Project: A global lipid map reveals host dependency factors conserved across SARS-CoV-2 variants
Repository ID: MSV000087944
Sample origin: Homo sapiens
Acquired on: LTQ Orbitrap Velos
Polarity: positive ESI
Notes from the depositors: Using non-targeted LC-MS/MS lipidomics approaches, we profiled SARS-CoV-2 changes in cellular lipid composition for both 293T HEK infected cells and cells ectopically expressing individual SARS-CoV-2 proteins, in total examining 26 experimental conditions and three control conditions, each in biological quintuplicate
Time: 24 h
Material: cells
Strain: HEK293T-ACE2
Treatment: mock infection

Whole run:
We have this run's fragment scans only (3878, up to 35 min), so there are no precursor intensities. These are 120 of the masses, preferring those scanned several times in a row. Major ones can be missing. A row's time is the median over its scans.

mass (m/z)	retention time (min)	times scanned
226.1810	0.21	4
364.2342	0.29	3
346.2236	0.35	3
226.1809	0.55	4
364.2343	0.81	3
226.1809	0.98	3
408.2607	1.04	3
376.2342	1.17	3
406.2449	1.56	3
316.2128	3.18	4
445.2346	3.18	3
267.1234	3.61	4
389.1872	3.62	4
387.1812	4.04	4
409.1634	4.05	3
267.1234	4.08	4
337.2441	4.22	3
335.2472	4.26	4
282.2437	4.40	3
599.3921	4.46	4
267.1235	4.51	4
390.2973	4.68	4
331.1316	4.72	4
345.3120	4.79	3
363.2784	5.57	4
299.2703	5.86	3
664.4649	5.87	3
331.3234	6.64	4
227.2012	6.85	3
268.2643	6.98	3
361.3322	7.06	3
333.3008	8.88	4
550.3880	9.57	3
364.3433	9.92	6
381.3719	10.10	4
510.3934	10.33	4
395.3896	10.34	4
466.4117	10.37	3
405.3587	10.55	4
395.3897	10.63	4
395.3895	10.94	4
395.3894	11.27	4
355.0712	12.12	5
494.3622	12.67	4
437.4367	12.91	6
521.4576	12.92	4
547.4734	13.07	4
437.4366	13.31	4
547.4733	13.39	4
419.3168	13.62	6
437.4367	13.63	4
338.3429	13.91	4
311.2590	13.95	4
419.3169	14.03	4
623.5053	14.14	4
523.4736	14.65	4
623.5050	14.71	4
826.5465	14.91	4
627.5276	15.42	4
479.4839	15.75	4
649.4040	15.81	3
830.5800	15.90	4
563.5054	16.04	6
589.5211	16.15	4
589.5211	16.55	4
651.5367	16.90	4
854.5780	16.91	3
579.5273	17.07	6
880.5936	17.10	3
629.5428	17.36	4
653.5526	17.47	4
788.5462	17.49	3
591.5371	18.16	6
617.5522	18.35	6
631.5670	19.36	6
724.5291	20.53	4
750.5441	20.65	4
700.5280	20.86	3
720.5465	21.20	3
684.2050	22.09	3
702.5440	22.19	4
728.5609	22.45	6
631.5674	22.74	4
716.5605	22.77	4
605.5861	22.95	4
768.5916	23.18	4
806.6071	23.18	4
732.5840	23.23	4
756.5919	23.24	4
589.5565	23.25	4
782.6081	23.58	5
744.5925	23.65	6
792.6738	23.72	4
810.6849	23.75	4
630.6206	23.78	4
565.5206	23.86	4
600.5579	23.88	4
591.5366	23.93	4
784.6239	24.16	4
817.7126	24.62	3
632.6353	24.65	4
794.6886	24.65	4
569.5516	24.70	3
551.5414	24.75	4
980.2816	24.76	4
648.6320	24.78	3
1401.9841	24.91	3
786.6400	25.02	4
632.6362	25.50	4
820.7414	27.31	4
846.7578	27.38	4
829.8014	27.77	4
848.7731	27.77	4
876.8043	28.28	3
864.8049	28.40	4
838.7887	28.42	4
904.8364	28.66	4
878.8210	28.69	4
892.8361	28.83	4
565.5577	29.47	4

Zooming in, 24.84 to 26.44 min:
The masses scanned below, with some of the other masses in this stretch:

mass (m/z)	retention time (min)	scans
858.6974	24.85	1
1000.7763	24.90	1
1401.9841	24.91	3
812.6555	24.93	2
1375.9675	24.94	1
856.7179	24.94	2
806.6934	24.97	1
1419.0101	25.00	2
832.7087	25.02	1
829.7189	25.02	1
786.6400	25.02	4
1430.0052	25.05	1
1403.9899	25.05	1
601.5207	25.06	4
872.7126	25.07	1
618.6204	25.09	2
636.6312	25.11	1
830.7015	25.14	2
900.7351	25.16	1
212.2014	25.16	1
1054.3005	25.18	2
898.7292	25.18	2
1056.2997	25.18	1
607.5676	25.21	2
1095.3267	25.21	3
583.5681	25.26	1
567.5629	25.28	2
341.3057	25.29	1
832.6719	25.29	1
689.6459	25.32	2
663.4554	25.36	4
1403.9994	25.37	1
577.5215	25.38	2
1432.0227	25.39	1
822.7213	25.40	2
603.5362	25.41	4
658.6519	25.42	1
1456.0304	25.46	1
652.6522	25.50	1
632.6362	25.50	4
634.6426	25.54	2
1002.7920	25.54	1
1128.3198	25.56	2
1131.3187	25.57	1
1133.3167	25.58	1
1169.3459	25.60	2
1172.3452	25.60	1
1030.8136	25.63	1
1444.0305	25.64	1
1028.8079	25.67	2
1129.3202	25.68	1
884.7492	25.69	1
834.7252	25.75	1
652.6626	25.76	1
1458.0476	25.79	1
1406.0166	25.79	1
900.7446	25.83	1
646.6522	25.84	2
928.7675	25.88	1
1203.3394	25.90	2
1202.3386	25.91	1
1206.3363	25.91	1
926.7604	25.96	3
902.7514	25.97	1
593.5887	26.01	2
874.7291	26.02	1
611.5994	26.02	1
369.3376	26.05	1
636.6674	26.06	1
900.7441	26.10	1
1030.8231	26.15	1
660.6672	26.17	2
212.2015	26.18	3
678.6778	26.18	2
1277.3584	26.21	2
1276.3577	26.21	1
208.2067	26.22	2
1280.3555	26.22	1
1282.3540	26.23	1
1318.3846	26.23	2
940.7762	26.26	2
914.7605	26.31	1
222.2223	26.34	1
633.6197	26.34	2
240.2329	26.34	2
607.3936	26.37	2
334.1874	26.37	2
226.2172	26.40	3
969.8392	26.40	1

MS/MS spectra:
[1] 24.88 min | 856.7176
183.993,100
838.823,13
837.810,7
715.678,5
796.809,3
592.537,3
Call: Ion formula probably C50H99NO7P+. This scan alone may not settle the call.
Peaks:
  183.993: C7H5O4P+•

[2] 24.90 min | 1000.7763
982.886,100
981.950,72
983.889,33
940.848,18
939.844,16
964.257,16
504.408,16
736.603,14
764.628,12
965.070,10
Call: Ion formula probably C60H107NO8P+. This scan alone may not settle the call. Much of the strong signal is not assigned to this ion.

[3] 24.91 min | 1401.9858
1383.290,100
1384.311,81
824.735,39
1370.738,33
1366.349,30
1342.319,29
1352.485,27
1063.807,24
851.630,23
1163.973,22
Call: Ion formula probably C77H143O17P2+. This ion alone may not settle the call. Much of the strong signal is not assigned to this ion.

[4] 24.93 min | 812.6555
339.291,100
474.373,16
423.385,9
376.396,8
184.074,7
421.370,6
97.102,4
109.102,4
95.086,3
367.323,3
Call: Likely formula C47H90NO7P ([M+H]+, ion C47H91NO7P+). Class: Glycerophospholipids.
Peaks:
  184.074: C5H15NO4P+
  339.291: C21H39O3+
  376.396: C26H50N+
  421.370: C27H49O3+
  423.385: C27H51O3+
  474.373: C26H53NO4P+

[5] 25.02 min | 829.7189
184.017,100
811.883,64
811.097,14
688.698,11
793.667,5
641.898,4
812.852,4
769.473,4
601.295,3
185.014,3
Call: Probably PE-Cer 46:1;O2, C48H97N2O6P, as [M+H]+.
Peaks:
  184.017: C7H7NO3P+
  688.698: C46H90NO2+

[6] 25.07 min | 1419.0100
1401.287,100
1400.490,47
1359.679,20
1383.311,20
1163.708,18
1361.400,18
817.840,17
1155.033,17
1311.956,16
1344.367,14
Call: Ion formula probably C77H146NO17P2+. Much of the strong signal is not assigned to this ion.

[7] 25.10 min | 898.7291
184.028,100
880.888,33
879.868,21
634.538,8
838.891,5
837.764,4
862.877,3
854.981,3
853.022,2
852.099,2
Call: Ion formula probably C52H101NO8P+. This scan alone may not settle the call.

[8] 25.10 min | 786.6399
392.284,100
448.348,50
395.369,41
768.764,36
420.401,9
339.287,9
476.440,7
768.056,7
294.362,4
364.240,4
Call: Ion formula probably C45H89NO7P+.
Peaks:
  395.369: C29H47+

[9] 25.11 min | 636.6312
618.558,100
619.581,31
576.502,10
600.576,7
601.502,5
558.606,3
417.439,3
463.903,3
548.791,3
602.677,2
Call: Ion formula probably C41H82NO3+. This scan alone may not settle the call. Much of the strong signal is not assigned to this ion.

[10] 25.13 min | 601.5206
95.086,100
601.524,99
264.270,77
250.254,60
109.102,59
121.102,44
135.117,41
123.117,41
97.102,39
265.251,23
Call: Likely formula C39H70O5 ([M+H-H2O]+, ion C39H69O4+). Class: Glycerolipids.
Peaks:
  95.086: C7H11+
  97.102: C7H13+
  109.102: C8H13+
  121.102: C9H13+
  123.117: C9H15+
  135.117: C10H15+
  601.524: precursor

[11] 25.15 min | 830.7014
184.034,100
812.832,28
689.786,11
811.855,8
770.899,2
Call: Ion formula probably C48H97NO7P+. This scan alone may not settle the call. Much of the strong signal is not assigned to this ion.

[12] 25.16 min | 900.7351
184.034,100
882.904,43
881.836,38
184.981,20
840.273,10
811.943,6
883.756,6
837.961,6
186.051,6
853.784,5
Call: Ion formula probably C52H101NO8P+. The selected precursor is its M+2 isotope peak.

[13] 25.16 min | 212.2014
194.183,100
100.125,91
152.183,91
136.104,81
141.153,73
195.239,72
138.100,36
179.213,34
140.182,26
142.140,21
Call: Ion formula probably C13H26NO+. Much of the strong signal is not assigned to this ion.

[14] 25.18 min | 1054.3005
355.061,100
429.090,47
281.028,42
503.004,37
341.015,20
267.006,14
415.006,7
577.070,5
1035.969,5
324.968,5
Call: Likely siloxane background ion. This scan alone may not settle the call.

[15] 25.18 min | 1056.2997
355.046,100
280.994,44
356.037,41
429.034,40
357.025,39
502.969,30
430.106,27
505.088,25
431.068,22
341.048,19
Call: Likely siloxane background ion. This scan alone may not settle the call.

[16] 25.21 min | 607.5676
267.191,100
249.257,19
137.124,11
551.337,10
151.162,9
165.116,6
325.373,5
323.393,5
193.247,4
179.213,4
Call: Composition C39H75O4+; not identified further. This scan alone may not settle the call. Much of the strong signal is not assigned to this ion.

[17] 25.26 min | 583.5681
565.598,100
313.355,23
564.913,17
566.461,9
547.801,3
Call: Composition C37H75O4+; not identified further. This scan alone may not settle the call. Much of the strong signal is not assigned to this ion.

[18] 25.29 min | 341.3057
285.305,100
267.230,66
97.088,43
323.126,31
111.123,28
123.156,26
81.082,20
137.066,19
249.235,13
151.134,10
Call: Ion formula probably C21H41O3+. This scan alone may not settle the call. Much of the strong signal is not assigned to this ion.

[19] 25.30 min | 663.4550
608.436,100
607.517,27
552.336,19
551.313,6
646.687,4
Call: Likely Tris(2,4-di-tert-butylphenyl)phosphate, CC(C)(C)c1ccc(OP(=O)(Oc2ccc(C(C)(C)C)cc2C(C)(C)C)Oc2ccc(C(C)(C)C)cc2C(C)(C)C)c(C(C)(C)C)c1 (C42H63O4P, [M+H]+). Class: Organic phosphoric acids and derivatives. This scan alone may not settle the call.
Chance of each structure for C42H63O4P [M+H]+:
  Tris(2,4-di-tert-butylphenyl)phosphate, CC(C)(C)c1ccc(OP(=O)(Oc2ccc(C(C)(C)C)cc2C(C)(C)C)Oc2ccc(C(C)(C)C)cc2C(C)(C)C)c(C(C)(C)C)c1, p=0.77
  something else, p=0.23
Peaks:
  552.336: C34H49O4P+•
  608.436: C39H61O3P+•

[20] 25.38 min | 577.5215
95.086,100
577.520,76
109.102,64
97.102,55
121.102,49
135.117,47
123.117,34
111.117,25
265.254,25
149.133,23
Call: Composition C37H69O4+; not identified further. Class: Glycerolipids.
Peaks:
  95.086: C7H11+
  97.102: C7H13+
  109.102: C8H13+
  111.117: C8H15+
  121.102: C9H13+
  123.117: C9H15+
  135.117: C10H15+
  149.133: C11H17+
  265.254: C18H33O+
  577.520: precursor

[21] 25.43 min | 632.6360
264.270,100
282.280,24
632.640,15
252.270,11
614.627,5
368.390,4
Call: ceramide; Cer 18:1;O2/24:0; C42H83NO3; [M+H-H2O]+.
Peaks:
  252.270: C17H34N+
  264.270: C18H34N+
  282.280: C18H36NO+
  614.627: C42H80NO+ loss of H2O
  632.640: precursor

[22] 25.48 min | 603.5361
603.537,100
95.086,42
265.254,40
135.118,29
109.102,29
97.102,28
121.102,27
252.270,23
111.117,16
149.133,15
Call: Likely formula C39H72O5 ([M+H-H2O]+, ion C39H71O4+). Class: Glycerolipids.
Peaks:
  95.086: C7H11+
  97.102: C7H13+
  109.102: C8H13+
  111.117: C8H15+
  121.102: C9H13+
  135.118: C10H15+
  149.133: C11H17+
  265.254: C18H33O+
  603.537: precursor

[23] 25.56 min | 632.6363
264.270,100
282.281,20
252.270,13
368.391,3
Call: Fragments are those of a ceramide. Mass fits Cer 18:1;O2/24:0, C42H83NO3, as [M+H-H2O]+.
Peaks:
  252.270: C17H34N+
  264.270: C18H34N+
  282.281: C18H36NO+

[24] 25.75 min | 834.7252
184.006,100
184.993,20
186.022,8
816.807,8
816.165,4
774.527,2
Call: Ion formula probably C48H99NO7P+. The selected precursor is its M+2 isotope peak.

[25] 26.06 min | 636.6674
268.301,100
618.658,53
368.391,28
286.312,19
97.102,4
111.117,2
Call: Tentatively N-[(2S,3R)-3-hydroxyoctadecan-2-yl]tetracosanamide, CCCCCCCCCCCCCCCCCCCCCCCC(=O)NC(C)C(O)CCCCCCCCCCCCCCC or a related isomer (C42H85NO2, [M+H]+).
Peaks:
  268.301: C18H38N+
  286.312: C18H40NO+
  368.391: C24H50NO+
  618.658: C42H84NO+ loss of H2O

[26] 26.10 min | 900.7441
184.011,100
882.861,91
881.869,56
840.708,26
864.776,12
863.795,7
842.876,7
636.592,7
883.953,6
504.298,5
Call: Composition C52H103NO8P+; not identified further. This scan alone may not settle the call. Much of the strong signal is not assigned to this ion.

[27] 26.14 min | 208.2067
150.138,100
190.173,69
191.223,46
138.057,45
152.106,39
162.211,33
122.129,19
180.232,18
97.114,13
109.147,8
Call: Ion formula probably C14H26N+. Much of the strong signal is not assigned to this ion.

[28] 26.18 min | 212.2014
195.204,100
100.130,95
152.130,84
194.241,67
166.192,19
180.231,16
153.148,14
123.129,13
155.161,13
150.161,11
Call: Ion formula probably C13H26NO+. This scan alone may not settle the call. Much of the strong signal is not assigned to this ion.

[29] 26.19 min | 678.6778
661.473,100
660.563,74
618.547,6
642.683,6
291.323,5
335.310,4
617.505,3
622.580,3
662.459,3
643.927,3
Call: Ion formula probably C44H88NO3+. This scan alone may not settle the call. Much of the strong signal is not assigned to this ion.

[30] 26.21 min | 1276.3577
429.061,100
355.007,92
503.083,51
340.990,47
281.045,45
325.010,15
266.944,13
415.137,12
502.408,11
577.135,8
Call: Likely siloxane background ion. This scan alone may not settle the call.

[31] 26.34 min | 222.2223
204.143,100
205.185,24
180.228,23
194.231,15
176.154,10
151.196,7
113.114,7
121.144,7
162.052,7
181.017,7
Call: Ion formula probably C15H28N+. This ion alone may not settle the call. Much of the strong signal is not assigned to this ion.

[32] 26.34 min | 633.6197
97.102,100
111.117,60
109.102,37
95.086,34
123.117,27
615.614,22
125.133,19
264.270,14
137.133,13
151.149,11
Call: Ranked ion formulas (unconfirmed): C42H81O3+ 0.78. If right, neutral C42H80O3, [M+H]+. Assuming C42H81O3+: fragments: 151.149 C11H19+, 137.133 C10H17+, 125.133 C9H17+, 123.117 C9H15+, 111.117 C8H15+, 109.102 C8H13+, 97.102 C7H13+, 95.086 C7H11+. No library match.

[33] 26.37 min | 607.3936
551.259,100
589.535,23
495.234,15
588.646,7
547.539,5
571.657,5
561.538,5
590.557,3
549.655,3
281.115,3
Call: Ion formula probably C38H56O4P+. This scan alone may not settle the call. Much of the strong signal is not assigned to this ion.

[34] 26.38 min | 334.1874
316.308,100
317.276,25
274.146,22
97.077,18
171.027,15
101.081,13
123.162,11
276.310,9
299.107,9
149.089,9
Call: By mass alone: 97.077 C5H9N2+. Formula: undetermined. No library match.

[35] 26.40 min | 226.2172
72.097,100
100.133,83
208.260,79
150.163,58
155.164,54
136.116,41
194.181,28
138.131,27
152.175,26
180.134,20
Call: Ion formula probably C14H28NO+. This scan alone may not settle the call. Much of the strong signal is not assigned to this ion.

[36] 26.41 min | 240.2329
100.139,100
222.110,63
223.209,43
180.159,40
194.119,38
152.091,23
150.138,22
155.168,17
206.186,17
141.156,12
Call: Ion formula probably C15H30NO+. Much of the strong signal is not assigned to this ion.

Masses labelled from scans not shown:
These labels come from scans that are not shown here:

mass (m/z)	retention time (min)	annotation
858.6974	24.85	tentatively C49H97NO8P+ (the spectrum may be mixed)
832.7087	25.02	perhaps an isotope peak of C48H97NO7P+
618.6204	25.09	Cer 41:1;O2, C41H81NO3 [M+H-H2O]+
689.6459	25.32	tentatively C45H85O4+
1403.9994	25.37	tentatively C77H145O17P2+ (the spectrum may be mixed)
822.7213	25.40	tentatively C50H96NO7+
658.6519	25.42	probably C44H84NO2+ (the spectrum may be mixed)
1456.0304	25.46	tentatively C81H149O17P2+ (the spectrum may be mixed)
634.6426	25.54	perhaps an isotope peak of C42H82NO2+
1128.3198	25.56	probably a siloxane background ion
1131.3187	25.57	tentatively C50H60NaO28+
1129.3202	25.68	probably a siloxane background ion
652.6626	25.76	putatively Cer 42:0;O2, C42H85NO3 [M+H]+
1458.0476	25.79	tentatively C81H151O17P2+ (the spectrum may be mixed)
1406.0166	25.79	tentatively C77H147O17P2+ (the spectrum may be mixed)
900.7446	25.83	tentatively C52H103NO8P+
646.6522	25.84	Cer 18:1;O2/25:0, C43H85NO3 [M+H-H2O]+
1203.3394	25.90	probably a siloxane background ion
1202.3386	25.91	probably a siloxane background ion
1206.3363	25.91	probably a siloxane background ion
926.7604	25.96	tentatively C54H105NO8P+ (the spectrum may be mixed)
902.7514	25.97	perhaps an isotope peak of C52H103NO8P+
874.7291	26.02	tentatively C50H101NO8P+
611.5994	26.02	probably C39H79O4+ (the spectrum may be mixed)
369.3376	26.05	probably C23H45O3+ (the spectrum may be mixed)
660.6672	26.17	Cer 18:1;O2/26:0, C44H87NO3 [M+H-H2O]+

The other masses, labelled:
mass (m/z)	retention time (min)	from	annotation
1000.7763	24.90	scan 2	tentatively C60H107NO8P+ (the spectrum may be mixed)
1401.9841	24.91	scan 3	tentatively C77H143O17P2+ (the spectrum may be mixed)
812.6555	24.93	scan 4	probably C47H90NO7P [M+H]+
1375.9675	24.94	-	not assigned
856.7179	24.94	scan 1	tentatively C50H99NO7P+
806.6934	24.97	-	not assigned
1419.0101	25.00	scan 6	tentatively C77H146NO17P2+ (the spectrum may be mixed)
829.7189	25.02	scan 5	likely PE-Cer 46:1;O2, C48H97N2O6P [M+H]+
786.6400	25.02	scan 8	tentatively C45H89NO7P+
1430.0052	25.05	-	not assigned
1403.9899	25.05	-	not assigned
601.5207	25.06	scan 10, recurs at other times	probably C39H70O5 [M+H-H2O]+ (perhaps background, or a peak's tail)
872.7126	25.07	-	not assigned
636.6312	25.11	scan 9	tentatively C41H82NO3+ (the spectrum may be mixed)
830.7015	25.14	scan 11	tentatively C48H97NO7P+ (the spectrum may be mixed)
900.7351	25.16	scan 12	perhaps an isotope peak of C52H101NO8P+
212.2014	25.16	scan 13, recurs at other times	tentatively C13H26NO+ (the spectrum may be mixed) (perhaps background, or a peak's tail)
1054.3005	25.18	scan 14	probably a siloxane background ion
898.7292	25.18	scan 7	tentatively C52H101NO8P+
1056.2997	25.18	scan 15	probably a siloxane background ion
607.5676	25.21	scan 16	probably C39H75O4+ (the spectrum may be mixed)
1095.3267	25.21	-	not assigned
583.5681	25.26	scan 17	probably C37H75O4+ (the spectrum may be mixed)
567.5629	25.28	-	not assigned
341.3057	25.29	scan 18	tentatively C21H41O3+ (the spectrum may be mixed)
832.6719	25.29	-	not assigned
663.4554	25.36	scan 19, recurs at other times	likely Tris(2,4-di-tert-butylphenyl)phosphate, C42H63O4P [M+H]+, usually a lab contaminant (perhaps background, or a peak's tail)
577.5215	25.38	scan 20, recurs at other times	C37H69O4+ (perhaps background, or a peak's tail)
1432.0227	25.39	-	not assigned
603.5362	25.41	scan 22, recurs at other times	probably C39H72O5 [M+H-H2O]+ (perhaps background, or a peak's tail)
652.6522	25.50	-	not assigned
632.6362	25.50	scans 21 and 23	Cer 18:1;O2/24:0, C42H83NO3 [M+H-H2O]+
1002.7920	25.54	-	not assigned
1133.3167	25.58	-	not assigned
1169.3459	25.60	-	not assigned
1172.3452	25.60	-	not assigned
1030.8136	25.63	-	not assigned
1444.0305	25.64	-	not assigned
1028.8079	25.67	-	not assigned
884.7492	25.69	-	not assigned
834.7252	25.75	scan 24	perhaps an isotope peak of C48H99NO7P+
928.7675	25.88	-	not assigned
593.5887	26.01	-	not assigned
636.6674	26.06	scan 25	tentatively N-[(2S,3R)-3-hydroxyoctadecan-2-yl]tetracosanamide or an isomer, C42H85NO2 [M+H]+
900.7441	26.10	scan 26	probably C52H103NO8P+ (the spectrum may be mixed)
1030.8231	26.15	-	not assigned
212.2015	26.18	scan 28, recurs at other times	tentatively C13H26NO+ (the spectrum may be mixed) (perhaps background, or a peak's tail)
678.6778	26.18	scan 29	tentatively C44H88NO3+ (the spectrum may be mixed)
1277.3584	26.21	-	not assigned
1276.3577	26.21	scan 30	probably a siloxane background ion
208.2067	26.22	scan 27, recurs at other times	tentatively C14H26N+ (the spectrum may be mixed) (perhaps background, or a peak's tail)
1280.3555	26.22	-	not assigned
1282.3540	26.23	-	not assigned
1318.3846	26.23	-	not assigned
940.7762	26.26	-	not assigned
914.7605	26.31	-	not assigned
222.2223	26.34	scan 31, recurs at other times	tentatively C15H28N+ (the spectrum may be mixed) (perhaps background, or a peak's tail)
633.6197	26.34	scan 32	not assigned
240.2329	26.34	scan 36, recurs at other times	tentatively C15H30NO+ (the spectrum may be mixed) (perhaps background, or a peak's tail)
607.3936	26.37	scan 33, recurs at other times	tentatively C38H56O4P+ (the spectrum may be mixed) (perhaps background, or a peak's tail)
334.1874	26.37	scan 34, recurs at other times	not assigned (perhaps background, or a peak's tail)
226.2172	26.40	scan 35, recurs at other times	tentatively C14H28NO+ (the spectrum may be mixed) (perhaps background, or a peak's tail)
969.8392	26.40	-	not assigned